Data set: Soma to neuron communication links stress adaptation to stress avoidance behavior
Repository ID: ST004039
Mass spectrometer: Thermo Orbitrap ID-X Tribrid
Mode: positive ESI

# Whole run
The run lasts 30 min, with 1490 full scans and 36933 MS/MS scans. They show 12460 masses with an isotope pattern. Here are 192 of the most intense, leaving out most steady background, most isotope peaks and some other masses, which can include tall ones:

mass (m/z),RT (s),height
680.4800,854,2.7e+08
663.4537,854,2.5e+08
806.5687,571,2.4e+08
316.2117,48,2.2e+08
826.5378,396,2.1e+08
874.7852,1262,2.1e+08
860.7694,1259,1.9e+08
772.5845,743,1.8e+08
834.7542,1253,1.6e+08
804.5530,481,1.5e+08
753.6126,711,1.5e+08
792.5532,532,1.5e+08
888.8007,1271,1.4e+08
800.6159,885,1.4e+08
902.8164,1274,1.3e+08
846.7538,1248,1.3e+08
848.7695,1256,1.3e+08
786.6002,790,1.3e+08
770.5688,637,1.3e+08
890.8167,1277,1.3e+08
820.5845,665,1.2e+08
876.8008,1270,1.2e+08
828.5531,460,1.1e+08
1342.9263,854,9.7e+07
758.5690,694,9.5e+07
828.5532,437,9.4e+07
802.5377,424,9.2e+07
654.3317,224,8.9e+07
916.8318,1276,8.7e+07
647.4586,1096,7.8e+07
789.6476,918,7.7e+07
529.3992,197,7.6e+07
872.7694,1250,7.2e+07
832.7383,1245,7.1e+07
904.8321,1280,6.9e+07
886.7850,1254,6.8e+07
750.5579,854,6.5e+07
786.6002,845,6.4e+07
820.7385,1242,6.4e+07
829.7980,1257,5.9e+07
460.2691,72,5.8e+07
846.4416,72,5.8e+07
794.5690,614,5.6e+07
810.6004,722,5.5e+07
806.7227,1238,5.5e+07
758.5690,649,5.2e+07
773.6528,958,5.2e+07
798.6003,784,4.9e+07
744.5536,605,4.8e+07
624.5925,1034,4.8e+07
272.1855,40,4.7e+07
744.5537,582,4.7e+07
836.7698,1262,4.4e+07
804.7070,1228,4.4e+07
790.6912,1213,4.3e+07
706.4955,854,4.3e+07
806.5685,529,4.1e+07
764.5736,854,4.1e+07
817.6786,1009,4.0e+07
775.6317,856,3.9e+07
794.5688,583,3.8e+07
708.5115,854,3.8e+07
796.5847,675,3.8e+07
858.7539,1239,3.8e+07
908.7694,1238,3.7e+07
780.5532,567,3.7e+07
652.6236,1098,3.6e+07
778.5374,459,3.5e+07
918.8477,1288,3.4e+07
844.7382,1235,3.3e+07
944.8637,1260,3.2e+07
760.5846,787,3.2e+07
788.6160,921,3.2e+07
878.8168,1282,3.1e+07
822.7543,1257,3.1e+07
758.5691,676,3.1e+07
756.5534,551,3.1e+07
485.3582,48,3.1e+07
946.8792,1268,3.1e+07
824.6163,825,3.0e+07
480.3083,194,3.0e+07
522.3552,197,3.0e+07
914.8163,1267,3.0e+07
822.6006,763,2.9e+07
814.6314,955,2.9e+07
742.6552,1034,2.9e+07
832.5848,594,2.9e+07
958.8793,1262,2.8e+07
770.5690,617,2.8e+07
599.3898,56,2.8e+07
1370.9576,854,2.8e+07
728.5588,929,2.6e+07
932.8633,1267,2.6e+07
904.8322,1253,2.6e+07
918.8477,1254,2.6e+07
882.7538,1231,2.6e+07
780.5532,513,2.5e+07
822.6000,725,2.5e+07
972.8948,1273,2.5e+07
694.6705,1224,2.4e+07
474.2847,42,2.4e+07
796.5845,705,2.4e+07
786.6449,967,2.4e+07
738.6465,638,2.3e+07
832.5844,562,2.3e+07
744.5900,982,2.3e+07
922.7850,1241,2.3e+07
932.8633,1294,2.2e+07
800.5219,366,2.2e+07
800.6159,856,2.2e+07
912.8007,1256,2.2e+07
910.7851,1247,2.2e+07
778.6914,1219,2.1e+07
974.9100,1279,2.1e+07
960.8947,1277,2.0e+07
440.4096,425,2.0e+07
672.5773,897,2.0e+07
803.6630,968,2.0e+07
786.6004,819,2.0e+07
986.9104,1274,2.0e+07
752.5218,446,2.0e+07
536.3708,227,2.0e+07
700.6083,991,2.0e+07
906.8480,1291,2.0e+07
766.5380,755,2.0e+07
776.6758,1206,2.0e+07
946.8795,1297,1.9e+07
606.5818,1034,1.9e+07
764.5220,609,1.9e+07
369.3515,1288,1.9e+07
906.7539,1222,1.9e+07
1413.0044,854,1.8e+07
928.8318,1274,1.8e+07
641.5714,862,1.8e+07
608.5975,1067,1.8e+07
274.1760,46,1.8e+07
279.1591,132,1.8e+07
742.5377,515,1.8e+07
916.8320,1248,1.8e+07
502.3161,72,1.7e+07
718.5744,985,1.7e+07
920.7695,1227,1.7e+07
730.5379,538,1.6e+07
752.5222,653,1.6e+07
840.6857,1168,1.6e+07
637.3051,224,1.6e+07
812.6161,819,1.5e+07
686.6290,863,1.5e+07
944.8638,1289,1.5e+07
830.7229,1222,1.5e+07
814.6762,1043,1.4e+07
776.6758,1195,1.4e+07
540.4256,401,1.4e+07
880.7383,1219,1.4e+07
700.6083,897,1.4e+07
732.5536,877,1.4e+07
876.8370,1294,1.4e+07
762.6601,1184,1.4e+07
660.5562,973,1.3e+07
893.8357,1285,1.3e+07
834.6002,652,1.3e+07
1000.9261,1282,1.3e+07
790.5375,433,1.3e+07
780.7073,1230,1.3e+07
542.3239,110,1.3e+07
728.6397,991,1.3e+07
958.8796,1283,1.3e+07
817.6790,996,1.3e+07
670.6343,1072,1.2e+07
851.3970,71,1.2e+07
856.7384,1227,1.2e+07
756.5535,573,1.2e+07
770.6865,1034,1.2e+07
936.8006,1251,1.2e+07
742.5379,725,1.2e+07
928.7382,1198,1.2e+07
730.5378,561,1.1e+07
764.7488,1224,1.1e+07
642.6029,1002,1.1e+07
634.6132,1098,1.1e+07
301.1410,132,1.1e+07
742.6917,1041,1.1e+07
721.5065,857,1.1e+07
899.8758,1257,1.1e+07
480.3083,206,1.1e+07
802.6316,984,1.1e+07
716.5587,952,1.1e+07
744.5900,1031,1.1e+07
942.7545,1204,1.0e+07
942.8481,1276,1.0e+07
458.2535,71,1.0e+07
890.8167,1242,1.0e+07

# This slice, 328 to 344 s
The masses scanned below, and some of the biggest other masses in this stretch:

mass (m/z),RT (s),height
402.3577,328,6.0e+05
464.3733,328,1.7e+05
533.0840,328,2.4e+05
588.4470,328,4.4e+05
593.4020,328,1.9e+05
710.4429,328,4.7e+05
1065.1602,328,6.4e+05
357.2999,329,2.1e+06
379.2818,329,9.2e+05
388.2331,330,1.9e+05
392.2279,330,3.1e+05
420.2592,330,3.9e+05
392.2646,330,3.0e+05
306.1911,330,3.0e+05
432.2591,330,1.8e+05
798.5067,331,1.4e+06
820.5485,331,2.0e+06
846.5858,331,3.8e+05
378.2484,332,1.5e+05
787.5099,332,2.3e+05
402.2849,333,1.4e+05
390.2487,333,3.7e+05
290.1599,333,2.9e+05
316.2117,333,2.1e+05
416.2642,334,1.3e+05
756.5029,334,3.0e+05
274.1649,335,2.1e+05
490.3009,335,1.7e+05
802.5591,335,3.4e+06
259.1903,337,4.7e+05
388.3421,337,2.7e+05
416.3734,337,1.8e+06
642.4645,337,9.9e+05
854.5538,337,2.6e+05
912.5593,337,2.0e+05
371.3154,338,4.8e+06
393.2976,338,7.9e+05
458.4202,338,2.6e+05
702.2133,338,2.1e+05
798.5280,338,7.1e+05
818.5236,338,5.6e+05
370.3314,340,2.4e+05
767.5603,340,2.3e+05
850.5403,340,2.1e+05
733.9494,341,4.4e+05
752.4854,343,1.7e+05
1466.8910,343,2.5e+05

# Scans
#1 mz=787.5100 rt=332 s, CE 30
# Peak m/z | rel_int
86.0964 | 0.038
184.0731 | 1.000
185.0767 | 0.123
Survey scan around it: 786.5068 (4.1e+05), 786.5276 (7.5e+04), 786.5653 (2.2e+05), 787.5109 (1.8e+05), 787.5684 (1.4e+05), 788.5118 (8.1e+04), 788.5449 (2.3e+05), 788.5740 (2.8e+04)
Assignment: Tentative composition C45H73NO8P+.

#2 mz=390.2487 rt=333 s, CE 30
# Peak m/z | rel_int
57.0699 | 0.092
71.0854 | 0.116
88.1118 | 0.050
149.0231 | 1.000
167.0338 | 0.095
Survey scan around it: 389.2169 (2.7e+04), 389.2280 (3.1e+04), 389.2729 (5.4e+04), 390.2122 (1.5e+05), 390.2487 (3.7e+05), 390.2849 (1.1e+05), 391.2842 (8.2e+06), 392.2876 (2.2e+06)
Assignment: Fragments with one fitting formula: 88.1118 C5H14N+, 71.0854 C5H11+, 57.0699 C4H9+.

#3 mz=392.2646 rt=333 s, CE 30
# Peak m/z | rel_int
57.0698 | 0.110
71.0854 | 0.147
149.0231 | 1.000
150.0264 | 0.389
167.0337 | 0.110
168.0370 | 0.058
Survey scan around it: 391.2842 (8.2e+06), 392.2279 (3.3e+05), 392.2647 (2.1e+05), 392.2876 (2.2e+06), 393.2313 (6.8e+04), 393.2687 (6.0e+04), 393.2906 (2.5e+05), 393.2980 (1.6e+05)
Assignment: Fragments with one fitting formula: 71.0854 C5H11+, 57.0698 C4H9+. The spectrum may be mixed.

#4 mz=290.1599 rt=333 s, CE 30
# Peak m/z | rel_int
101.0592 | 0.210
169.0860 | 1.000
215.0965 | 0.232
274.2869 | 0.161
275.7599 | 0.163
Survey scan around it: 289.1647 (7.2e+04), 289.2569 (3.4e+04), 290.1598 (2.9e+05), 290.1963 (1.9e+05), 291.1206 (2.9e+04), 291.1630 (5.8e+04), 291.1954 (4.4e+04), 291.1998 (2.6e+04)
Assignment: Tentative composition C13H24NO6+. (p = 0.70).
Candidates, with the chance of each: diethyl 2-[(2S)-4-methyl-1-nitropentan-2-yl]propanedioate, CCOC(=O)C(C(=O)OCC)C(CC(C)C)C[N+](=O)[O-] as [M+H]+: 26% | CC1(C)OC2CC3(CC(O)C2O1)OC(C)(C)OC3=O as [M+NH4]+: 6% | other: 68%
Peak formulas, by exact mass: 101.0592 C5H9O2+ | 169.0860 C9H13O3+

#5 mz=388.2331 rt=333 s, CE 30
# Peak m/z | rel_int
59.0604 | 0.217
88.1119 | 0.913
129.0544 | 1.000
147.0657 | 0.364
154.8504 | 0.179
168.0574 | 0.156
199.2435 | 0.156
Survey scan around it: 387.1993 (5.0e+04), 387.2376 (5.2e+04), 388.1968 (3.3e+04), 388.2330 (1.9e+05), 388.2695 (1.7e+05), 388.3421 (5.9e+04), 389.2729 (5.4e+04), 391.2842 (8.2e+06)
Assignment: Tentative composition C19H34NO7+. (p = 0.62) The spectrum may be mixed.
Peak formulas, by exact mass: 88.1119 C5H14N+ | 129.0544 C6H9O3+ | 147.0657 C6H11O4+ | 168.0574 C12H8O+•

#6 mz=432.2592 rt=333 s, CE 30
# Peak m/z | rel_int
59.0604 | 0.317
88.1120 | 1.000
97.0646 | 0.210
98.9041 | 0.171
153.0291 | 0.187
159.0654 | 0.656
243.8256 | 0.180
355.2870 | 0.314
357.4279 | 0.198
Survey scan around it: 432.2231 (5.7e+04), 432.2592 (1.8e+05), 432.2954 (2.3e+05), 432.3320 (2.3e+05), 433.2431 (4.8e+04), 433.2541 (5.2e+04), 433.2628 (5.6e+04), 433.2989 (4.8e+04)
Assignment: Fragments with one fitting formula: 159.0654 C7H11O4+, 153.0291 C6H5N2O3+, 97.0646 C6H9O+, 88.1120 C5H14N+, 59.0604 C2H7N2+. The spectrum may be mixed.

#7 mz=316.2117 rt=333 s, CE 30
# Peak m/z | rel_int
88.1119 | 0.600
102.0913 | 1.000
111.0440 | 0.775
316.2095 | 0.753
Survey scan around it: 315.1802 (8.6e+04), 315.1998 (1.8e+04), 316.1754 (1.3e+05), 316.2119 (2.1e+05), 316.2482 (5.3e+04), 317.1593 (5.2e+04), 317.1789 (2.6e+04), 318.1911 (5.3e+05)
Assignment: Tentative composition C16H30NO5+. (p = 0.87).
Peak formulas, by exact mass: 88.1119 C5H14N+ | 102.0913 C5H12NO+ | 111.0440 C6H7O2+ | 316.2095 C16H30NO5+ (precursor)

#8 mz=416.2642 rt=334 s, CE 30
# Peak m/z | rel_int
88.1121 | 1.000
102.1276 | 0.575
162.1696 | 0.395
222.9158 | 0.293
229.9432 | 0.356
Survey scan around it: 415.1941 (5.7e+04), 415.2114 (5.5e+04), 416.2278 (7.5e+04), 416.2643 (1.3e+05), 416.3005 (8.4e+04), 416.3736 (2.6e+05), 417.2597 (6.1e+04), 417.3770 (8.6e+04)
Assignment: Tentative composition C21H38NO7+. This ion alone may not settle the call. (p = 0.65) The spectrum may be mixed.
Peak formulas, by exact mass: 88.1121 C5H14N+ | 102.1276 C6H16N+

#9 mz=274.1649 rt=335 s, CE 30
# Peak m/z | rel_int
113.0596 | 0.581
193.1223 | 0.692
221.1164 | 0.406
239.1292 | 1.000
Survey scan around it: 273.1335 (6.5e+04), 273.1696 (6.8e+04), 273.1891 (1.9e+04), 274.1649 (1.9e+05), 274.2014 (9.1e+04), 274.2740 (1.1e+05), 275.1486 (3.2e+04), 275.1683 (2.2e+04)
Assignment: Tentative composition C13H24NO5+. A better scan would help confirm this. (p = 0.84) The spectrum may be mixed.
Peak formulas, by exact mass: 113.0596 C6H9O2+ | 193.1223 C12H17O2+ | 221.1164 C13H17O3+ (loss of 2 H2O + NH3)

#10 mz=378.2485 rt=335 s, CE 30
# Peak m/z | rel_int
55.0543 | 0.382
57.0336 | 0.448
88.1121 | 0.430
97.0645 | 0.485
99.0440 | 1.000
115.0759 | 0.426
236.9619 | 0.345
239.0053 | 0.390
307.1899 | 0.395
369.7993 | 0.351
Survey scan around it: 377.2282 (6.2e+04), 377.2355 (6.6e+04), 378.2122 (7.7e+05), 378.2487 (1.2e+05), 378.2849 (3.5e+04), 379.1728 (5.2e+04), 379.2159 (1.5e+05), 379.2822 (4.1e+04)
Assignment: Ion formula C18H36NO7+; adduct and structure open. A better scan would help confirm this. (p = 0.96) The spectrum may be mixed.
Peak formulas, by exact mass: 55.0543 C4H7+ | 57.0336 C3H5O+ | 97.0645 C6H9O+ | 99.0440 C5H7O2+ | 115.0759 C6H11O2+ | 307.1899 C18H27O4+

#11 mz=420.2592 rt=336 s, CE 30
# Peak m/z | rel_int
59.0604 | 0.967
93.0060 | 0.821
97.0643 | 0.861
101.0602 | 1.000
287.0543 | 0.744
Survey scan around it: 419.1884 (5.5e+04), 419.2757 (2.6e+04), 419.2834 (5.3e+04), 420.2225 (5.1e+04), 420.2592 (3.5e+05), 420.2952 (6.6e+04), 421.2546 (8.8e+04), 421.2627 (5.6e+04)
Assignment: Ion formula C20H38NO8+; adduct and structure open. A better scan would help confirm this. (p = 0.90).
Peak formulas, by exact mass: 97.0643 C6H9O+ | 101.0602 C5H9O2+

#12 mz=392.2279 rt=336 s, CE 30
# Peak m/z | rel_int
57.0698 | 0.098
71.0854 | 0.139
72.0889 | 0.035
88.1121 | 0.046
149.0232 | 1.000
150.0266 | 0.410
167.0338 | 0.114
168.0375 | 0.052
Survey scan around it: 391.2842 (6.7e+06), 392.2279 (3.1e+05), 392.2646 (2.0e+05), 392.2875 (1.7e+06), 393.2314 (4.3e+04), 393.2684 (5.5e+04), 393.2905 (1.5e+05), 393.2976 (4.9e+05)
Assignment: Tentative composition C18H34NO8+. This ion alone may not settle the call. (p = 0.64) The spectrum may be mixed.
Peak formulas, by exact mass: 57.0698 C4H9+ | 71.0854 C5H11+ | 88.1121 C5H14N+ | 149.0232 C8H5O3+ | 167.0338 C8H7O4+

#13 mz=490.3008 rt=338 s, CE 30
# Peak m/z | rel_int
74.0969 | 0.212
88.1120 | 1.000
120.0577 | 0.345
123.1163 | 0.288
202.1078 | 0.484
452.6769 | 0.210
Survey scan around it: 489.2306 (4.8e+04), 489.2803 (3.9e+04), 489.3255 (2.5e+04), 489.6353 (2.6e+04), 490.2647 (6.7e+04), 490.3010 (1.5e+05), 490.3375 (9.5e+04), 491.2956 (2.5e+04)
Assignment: Fragments with one fitting formula: 123.1163 C9H15+, 88.1120 C5H14N+. The spectrum may be mixed.

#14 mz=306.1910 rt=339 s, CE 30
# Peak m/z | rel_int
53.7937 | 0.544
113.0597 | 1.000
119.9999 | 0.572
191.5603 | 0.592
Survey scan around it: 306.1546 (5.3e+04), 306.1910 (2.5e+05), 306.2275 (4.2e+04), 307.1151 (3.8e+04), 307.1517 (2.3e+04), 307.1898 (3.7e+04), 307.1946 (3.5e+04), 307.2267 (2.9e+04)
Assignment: Tentative composition C14H28NO6+. A better scan would help confirm this. Much of the strong signal is not assigned to this ion.

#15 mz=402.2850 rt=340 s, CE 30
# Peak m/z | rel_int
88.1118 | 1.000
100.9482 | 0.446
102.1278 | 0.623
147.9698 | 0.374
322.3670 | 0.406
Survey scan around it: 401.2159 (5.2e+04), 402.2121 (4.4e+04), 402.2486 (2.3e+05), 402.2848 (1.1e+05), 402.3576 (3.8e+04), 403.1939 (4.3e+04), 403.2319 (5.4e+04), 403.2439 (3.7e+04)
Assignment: Tentative composition C21H40NO6+. (p = 0.68) The spectrum may be mixed.
Peak formulas, by exact mass: 88.1118 C5H14N+ | 102.1278 C6H16N+

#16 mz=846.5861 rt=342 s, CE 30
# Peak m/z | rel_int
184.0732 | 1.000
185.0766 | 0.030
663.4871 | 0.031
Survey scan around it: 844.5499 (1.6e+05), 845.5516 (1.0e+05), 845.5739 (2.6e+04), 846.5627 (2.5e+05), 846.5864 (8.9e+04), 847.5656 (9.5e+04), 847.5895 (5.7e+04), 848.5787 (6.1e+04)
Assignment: Tentative composition C45H85NO11P+. A better scan would help confirm this. (p = 0.70) The spectrum may be mixed.
Peak formulas, by exact mass: 184.0732 C5H15NO4P+

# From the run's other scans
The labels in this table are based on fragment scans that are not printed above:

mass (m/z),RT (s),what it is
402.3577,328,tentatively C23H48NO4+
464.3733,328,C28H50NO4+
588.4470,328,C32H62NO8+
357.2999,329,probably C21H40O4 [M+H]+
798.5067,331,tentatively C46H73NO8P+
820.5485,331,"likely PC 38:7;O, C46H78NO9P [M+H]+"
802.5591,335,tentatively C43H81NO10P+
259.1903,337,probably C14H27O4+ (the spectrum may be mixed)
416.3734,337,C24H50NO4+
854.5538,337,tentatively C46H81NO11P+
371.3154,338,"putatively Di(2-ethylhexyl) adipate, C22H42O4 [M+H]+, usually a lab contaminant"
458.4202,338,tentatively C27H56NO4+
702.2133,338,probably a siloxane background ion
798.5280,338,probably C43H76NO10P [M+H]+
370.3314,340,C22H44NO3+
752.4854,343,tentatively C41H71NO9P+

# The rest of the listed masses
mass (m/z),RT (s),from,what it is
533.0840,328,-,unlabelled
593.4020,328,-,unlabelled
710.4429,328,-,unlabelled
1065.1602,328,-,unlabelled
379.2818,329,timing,probably [M+Na]+ of the molecule that gives 357.2999 (C21H40O4)
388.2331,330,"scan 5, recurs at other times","tentatively C19H34NO7+ (the spectrum may be mixed) (perhaps background, or a peak's tail)"
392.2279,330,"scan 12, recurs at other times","tentatively C18H34NO8+ (the spectrum may be mixed) (perhaps background, or a peak's tail)"
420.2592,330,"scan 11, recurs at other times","probably C20H38NO8+ (perhaps background, or a peak's tail)"
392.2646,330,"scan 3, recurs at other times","unlabelled (perhaps background, or a peak's tail)"
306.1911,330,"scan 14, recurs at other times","tentatively C14H28NO6+ (the spectrum may be mixed) (perhaps background, or a peak's tail)"
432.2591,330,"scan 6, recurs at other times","unlabelled (perhaps background, or a peak's tail)"
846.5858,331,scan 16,tentatively C45H85NO11P+ (the spectrum may be mixed)
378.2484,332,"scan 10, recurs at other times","probably C18H36NO7+ (the spectrum may be mixed) (perhaps background, or a peak's tail)"
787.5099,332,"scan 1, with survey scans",probably an isotope peak of 786.5067
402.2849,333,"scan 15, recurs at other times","tentatively C21H40NO6+ (the spectrum may be mixed) (perhaps background, or a peak's tail)"
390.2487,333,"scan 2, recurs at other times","unlabelled (perhaps background, or a peak's tail)"
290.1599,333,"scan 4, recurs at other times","tentatively C13H24NO6+ (perhaps background, or a peak's tail)"
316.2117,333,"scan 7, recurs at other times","tentatively C16H30NO5+ (perhaps background, or a peak's tail)"
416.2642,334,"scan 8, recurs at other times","tentatively C21H38NO7+ (the spectrum may be mixed) (perhaps background, or a peak's tail)"
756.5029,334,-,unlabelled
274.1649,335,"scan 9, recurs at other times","tentatively C13H24NO5+ (the spectrum may be mixed) (perhaps background, or a peak's tail)"
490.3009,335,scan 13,unlabelled
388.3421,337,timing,"probably [M+NH4]+ of the molecule that gives 371.3154 (putatively Di(2-ethylhexyl) adipate), usually a lab contaminant"
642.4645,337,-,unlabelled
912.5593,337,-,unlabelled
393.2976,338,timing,"probably [M+Na]+ of the molecule that gives 371.3154 (putatively Di(2-ethylhexyl) adipate), usually a lab contaminant"
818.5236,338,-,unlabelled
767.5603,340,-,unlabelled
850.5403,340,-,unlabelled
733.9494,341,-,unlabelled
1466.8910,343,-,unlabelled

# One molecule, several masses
- At 329 s, 2 masses probably come from one molecule, C21H40O4: 357.2999 [M+H]+ and 379.2818 [M+Na]+.
- At 338 s, 3 masses probably come from one molecule, putatively Di(2-ethylhexyl) adipate (C22H42O4), usually a lab contaminant: 371.3154 [M+H]+, 393.2976 [M+Na]+ and 388.3421 [M+NH4]+.